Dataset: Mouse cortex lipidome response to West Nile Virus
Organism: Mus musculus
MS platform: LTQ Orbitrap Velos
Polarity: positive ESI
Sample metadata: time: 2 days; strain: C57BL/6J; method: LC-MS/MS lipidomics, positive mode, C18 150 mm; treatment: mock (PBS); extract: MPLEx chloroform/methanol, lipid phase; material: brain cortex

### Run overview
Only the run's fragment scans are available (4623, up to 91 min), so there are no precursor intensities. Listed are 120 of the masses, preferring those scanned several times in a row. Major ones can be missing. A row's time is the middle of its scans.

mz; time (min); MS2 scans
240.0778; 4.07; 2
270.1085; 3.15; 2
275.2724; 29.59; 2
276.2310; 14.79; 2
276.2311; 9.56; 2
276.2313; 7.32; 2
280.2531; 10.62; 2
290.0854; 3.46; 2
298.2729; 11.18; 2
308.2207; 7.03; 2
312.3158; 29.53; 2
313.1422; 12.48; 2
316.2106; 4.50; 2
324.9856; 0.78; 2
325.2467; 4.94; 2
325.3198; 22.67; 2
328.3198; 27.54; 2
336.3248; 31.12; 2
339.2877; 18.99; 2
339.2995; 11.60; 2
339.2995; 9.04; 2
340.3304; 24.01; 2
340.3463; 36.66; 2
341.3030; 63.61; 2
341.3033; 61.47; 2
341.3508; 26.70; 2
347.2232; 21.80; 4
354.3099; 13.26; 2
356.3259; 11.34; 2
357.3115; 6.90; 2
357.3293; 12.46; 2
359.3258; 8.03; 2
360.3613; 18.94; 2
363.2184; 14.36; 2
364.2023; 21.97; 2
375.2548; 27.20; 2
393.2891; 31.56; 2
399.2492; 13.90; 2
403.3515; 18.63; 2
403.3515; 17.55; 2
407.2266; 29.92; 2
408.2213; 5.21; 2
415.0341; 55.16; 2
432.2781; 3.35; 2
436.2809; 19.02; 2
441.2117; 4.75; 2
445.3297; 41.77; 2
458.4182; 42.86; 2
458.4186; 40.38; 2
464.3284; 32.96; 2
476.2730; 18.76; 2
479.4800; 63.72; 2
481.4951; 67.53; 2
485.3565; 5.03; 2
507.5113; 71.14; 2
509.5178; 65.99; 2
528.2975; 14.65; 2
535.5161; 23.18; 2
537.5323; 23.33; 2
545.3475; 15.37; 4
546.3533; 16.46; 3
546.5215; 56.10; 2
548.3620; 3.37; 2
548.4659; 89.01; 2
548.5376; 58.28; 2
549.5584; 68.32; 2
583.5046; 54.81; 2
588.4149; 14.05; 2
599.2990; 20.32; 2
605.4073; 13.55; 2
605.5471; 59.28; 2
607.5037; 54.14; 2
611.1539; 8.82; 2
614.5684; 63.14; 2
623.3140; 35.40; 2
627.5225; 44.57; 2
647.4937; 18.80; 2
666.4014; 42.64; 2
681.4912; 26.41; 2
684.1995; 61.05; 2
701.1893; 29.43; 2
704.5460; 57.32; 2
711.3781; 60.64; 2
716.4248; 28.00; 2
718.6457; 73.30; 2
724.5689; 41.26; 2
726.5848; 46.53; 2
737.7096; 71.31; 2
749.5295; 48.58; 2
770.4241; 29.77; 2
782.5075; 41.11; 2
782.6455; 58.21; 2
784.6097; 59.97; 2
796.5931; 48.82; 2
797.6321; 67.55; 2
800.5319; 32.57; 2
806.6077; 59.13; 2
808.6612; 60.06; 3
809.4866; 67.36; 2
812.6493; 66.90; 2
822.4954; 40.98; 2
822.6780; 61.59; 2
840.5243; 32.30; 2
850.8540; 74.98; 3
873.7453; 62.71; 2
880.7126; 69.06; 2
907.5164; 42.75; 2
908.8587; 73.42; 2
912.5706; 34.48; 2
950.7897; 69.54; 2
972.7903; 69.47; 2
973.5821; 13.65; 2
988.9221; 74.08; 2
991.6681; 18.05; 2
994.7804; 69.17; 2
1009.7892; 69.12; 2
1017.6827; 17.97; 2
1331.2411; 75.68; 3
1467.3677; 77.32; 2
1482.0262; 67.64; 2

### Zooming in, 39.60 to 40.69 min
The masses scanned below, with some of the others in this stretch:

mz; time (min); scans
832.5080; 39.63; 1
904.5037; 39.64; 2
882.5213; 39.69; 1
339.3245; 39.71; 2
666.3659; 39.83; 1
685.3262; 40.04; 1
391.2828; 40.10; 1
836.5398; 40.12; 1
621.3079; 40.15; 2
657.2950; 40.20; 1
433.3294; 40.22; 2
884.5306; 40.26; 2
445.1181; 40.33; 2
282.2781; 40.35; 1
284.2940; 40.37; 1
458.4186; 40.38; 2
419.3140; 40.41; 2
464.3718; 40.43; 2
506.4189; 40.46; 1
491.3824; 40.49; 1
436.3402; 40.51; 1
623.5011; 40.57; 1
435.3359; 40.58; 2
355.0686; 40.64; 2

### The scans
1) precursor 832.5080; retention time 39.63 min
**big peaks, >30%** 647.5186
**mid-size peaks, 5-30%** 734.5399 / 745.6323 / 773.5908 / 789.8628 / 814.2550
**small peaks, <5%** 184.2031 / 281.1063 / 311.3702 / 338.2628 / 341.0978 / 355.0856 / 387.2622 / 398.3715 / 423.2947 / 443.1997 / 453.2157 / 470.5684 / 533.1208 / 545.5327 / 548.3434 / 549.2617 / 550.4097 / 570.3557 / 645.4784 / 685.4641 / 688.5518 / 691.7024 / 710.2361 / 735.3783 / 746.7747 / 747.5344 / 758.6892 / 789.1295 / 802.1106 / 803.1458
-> Ion C46H75NO10P+, likely [M+H]+ of C46H74NO10P; structure open. This scan alone may not settle the call. (p = 0.71)

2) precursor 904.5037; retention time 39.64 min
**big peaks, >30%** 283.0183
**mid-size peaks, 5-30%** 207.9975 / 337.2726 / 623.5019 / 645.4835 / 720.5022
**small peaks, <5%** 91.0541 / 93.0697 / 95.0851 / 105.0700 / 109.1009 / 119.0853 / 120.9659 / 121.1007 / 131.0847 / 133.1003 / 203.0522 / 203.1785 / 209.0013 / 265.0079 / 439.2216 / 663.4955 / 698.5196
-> Tentatively the lipid PS 44:11 (C50H76NO10P, [M+Na]+). This scan alone may not settle the call. (p = 0.65).
Annotated peaks:
207.9975 C3H8NNaO6P+
283.0183 C6H13NaO9P+
337.2726 C21H37O3+

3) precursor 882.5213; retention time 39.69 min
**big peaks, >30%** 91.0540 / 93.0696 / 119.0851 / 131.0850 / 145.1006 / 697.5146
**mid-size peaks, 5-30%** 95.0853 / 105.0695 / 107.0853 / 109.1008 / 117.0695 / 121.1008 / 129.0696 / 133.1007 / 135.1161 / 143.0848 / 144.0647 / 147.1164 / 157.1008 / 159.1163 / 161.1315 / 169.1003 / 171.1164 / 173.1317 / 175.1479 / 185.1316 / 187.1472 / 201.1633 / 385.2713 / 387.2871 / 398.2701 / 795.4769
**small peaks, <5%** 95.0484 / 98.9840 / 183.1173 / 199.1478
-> Comes out with scan 2, and the two masses fit one molecule, C50H76NO10P, as [M+Na]+ there and [M+H]+ here. Fragments are those of a phosphatidylserine. Mass fits PS 44:11, C50H76NO10P, as [M+H]+.
Annotated peaks:
91.0540 C7H7+
93.0696 C7H9+
95.0484 C6H7O+
95.0853 C7H11+
98.9840 H4O4P+
105.0695 C8H9+
107.0853 C8H11+
109.1008 C8H13+
117.0695 C9H9+
119.0851 C9H11+
121.1008 C9H13+
129.0696 C10H9+
131.0850 C10H11+
133.1007 C10H13+
135.1161 C10H15+
143.0848 C11H11+
144.0647 C6H10NO3+
145.1006 C11H13+
147.1164 C11H15+
157.1008 C12H13+
159.1163 C12H15+
161.1315 C12H17+
169.1003 C13H13+
171.1164 C13H15+
173.1317 C13H17+
175.1479 C13H19+
183.1173 C14H15+
185.1316 C14H17+
187.1472 C14H19+
199.1478 C15H19+
201.1633 C15H21+
387.2871 C25H39O3+

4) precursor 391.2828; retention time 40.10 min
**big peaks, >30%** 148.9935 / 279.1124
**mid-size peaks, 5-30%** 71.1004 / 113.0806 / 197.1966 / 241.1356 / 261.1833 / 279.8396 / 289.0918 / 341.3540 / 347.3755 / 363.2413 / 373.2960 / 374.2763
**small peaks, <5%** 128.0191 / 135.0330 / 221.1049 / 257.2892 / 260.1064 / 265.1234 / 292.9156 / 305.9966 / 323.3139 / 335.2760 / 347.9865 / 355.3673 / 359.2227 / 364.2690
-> Best ion formula, uncertain: C24H39O4+. This scan alone may not settle the call. Some main peaks are unassigned, so the spectrum may be mixed.

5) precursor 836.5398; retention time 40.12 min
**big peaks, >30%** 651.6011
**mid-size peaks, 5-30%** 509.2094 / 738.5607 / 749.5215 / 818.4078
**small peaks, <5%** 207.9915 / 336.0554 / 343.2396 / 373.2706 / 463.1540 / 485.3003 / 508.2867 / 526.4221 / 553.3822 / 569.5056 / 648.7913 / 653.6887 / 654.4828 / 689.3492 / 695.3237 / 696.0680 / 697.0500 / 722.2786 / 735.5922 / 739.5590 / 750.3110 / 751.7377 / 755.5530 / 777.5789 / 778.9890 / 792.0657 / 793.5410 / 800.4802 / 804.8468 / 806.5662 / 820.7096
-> Best ion formula, uncertain: C46H79NO10P+. This scan alone may not settle the call.

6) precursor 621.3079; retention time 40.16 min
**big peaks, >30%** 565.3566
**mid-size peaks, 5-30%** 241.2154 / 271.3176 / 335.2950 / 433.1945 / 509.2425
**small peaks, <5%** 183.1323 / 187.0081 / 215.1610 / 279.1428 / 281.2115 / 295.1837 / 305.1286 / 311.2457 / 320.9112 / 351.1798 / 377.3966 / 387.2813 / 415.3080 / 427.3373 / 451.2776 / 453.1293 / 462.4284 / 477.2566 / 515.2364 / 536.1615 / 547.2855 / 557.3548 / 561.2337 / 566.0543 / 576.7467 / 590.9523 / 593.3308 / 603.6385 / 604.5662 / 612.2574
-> Ion formula C33H51O7P2+; adduct and structure open. This scan alone may not settle the call.

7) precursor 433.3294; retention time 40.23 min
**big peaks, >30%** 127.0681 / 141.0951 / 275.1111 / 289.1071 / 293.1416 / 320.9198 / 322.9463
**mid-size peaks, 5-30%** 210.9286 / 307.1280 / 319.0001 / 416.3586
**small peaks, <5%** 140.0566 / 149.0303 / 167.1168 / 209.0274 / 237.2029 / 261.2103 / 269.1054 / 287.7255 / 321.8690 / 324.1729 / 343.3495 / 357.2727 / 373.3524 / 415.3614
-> Best ion formula, uncertain: C27H45O4+. This ion alone may not settle the call. Some main peaks are unassigned, so the spectrum may be mixed.

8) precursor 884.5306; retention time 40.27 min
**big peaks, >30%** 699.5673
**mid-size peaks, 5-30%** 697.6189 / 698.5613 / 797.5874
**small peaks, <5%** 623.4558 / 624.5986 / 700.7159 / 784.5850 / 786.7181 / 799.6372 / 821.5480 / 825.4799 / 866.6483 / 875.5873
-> Best ion formula, uncertain: C46H78NO15+. This scan alone may not settle the call.

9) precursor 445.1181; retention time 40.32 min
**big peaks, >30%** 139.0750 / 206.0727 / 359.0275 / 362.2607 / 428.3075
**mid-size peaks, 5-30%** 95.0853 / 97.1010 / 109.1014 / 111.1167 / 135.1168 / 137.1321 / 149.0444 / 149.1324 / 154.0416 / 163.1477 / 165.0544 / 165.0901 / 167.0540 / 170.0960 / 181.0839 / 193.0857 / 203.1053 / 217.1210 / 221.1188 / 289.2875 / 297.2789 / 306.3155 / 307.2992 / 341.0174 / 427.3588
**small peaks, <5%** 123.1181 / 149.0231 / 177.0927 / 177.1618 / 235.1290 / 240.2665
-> By mass alone: 170.0960 C12H12N+, 163.1477 C12H19+, 149.1324 C11H17+, 137.1321 C10H17+, 135.1168 C10H15+, 111.1167 C8H15+, 109.1014 C8H13+, 97.1010 C7H13+, 95.0853 C7H11+.

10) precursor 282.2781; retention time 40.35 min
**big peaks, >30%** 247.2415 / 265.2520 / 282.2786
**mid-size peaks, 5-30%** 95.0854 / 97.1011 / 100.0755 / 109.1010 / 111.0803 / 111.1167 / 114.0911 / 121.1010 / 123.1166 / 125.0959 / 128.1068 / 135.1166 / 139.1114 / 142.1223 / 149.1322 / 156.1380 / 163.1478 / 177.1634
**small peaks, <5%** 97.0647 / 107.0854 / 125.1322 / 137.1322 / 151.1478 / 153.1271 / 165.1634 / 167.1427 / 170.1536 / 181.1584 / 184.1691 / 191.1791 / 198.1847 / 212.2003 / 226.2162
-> Tentatively the lipid FA 18:1 amide (C18H35NO, [M+H]+). (p = 0.53).
Annotated peaks:
95.0854 C7H11+
97.0647 C6H9O+
97.1011 C7H13+
100.0755 C5H10NO+
107.0854 C8H11+
109.1010 C8H13+
111.0803 C7H11O+
111.1167 C8H15+
114.0911 C6H12NO+
121.1010 C9H13+
123.1166 C9H15+
125.0959 C8H13O+
125.1322 C9H17+
128.1068 C7H14NO+
135.1166 C10H15+
137.1322 C10H17+
139.1114 C9H15O+
142.1223 C8H16NO+
149.1322 C11H17+
151.1478 C11H19+
153.1271 C10H17O+
156.1380 C9H18NO+
165.1634 C12H21+
167.1427 C11H19O+
170.1536 C10H20NO+
181.1584 C12H21O+
184.1691 C11H22NO+ loss of C7H14
198.1847 C12H24NO+ loss of C6H12
212.2003 C13H26NO+ loss of C5H10
226.2162 C14H28NO+ loss of C4H8
247.2415 C18H31+ loss of H2O + NH3
265.2520 C18H33O+ loss of NH3
282.2786 C18H36NO+ precursor

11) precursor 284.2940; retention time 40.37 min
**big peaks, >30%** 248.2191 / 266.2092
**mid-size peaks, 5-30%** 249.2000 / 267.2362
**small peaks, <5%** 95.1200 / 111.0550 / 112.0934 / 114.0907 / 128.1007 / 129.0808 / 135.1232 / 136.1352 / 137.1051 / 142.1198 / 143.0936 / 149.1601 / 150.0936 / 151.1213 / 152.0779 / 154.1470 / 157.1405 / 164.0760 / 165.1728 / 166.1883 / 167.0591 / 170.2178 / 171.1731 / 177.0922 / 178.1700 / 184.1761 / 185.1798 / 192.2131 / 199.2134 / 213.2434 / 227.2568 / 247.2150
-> Best ion formula, uncertain: C18H38NO+. This scan alone may not settle the call. Some main peaks are unassigned, so the spectrum may be mixed.

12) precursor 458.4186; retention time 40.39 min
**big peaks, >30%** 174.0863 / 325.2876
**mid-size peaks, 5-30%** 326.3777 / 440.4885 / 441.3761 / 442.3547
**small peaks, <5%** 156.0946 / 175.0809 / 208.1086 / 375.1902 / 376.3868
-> Ion formula C27H56NO4+; adduct and structure open. This scan alone may not settle the call. Some main peaks are unassigned, so the spectrum may be mixed.

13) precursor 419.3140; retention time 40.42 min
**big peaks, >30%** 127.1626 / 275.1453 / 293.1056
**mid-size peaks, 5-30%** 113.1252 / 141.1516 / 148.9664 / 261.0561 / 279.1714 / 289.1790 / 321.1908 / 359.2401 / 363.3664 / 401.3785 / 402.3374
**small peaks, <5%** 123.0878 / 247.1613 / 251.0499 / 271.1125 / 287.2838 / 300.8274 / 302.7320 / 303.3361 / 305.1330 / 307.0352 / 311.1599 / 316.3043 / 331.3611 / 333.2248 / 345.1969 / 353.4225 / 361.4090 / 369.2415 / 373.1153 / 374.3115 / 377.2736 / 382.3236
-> Best ion formula, uncertain: C26H43O4+. This scan alone may not settle the call. Some main peaks are unassigned, so the spectrum may be mixed.

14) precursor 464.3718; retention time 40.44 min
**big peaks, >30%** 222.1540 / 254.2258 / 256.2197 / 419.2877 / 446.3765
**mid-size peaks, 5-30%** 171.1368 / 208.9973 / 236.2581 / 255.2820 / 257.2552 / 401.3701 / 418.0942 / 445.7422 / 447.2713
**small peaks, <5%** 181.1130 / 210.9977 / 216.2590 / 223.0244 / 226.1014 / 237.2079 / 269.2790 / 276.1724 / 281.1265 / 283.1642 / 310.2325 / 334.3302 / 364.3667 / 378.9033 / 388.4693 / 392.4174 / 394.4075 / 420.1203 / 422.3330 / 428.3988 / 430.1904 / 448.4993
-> Best ion formula, uncertain: C28H50NO4+. This scan alone may not settle the call. Some main peaks are unassigned, so the spectrum may be mixed.

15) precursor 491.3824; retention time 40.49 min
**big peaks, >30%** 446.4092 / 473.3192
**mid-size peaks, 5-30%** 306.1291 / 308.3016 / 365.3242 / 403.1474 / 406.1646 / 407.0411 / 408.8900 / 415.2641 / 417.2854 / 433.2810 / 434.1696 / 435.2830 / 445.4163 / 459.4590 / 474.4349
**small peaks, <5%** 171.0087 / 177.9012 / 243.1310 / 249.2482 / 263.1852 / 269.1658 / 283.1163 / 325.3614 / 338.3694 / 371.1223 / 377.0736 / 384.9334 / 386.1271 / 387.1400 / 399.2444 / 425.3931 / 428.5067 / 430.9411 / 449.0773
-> Best ion formula, uncertain: C29H51N2O4+. This scan alone may not settle the call. Some main peaks are unassigned, so the spectrum may be mixed.

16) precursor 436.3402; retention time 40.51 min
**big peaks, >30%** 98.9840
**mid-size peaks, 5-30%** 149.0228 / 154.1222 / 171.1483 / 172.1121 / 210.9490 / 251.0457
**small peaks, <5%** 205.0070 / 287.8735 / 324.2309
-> Best ion formula, uncertain: C26H46NO4+. Some main peaks are unassigned, so the spectrum may be mixed.

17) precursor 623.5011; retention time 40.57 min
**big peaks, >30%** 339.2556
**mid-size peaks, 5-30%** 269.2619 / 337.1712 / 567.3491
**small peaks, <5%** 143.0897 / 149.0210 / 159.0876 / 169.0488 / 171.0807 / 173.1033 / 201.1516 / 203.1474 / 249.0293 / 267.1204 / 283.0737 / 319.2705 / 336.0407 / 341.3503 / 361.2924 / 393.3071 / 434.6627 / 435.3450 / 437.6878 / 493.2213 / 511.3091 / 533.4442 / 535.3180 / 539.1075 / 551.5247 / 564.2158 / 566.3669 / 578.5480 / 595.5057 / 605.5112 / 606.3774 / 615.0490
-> Ion formula C41H67O4+; adduct and structure open. This scan alone may not settle the call.

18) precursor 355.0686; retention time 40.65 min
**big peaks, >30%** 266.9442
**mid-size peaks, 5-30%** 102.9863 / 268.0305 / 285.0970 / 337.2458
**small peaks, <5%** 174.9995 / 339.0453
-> Likely siloxane background ion. This scan alone may not settle the call. (p = 0.93)

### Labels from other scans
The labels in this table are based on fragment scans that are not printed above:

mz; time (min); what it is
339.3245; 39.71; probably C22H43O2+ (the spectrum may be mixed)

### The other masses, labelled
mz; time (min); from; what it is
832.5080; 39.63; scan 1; probably C46H74NO10P [M+H]+
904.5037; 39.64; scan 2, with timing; probably [M+Na]+ of the molecule that gives 882.5213 (PS 44:11)
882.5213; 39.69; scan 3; PS 44:11, C50H76NO10P [M+H]+
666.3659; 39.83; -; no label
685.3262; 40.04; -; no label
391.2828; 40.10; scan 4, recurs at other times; tentatively C24H39O4+ (the spectrum may be mixed) (perhaps background, or a peak's tail)
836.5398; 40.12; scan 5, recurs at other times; tentatively C46H79NO10P+ (perhaps background, or a peak's tail)
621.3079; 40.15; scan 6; probably C33H51O7P2+
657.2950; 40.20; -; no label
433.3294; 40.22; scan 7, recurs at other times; tentatively C27H45O4+ (the spectrum may be mixed) (perhaps background, or a peak's tail)
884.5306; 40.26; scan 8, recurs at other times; tentatively C46H78NO15+ (perhaps background, or a peak's tail)
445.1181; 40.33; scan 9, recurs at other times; no label (perhaps background, or a peak's tail)
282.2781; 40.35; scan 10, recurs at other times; tentatively FA 18:1 amide, C18H35NO [M+H]+, usually a lab contaminant (perhaps background, or a peak's tail)
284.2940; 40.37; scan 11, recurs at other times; tentatively C18H38NO+ (the spectrum may be mixed) (perhaps background, or a peak's tail)
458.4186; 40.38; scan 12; probably C27H56NO4+ (the spectrum may be mixed)
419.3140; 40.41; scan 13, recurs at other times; tentatively C26H43O4+ (the spectrum may be mixed) (perhaps background, or a peak's tail)
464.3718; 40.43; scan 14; tentatively C28H50NO4+ (the spectrum may be mixed)
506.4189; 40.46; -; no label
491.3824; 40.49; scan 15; tentatively C29H51N2O4+ (the spectrum may be mixed)
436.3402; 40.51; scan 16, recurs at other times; tentatively C26H46NO4+ (the spectrum may be mixed) (perhaps background, or a peak's tail)
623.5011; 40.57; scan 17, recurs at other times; probably C41H67O4+ (perhaps background, or a peak's tail)
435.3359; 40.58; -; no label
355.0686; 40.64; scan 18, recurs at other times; probably a siloxane background ion (perhaps background, or a peak's tail)

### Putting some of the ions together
- At 39.69 min, 2 masses probably come from one molecule, PS 44:11 (C50H76NO10P): 882.5213 [M+H]+ and 904.5037 [M+Na]+.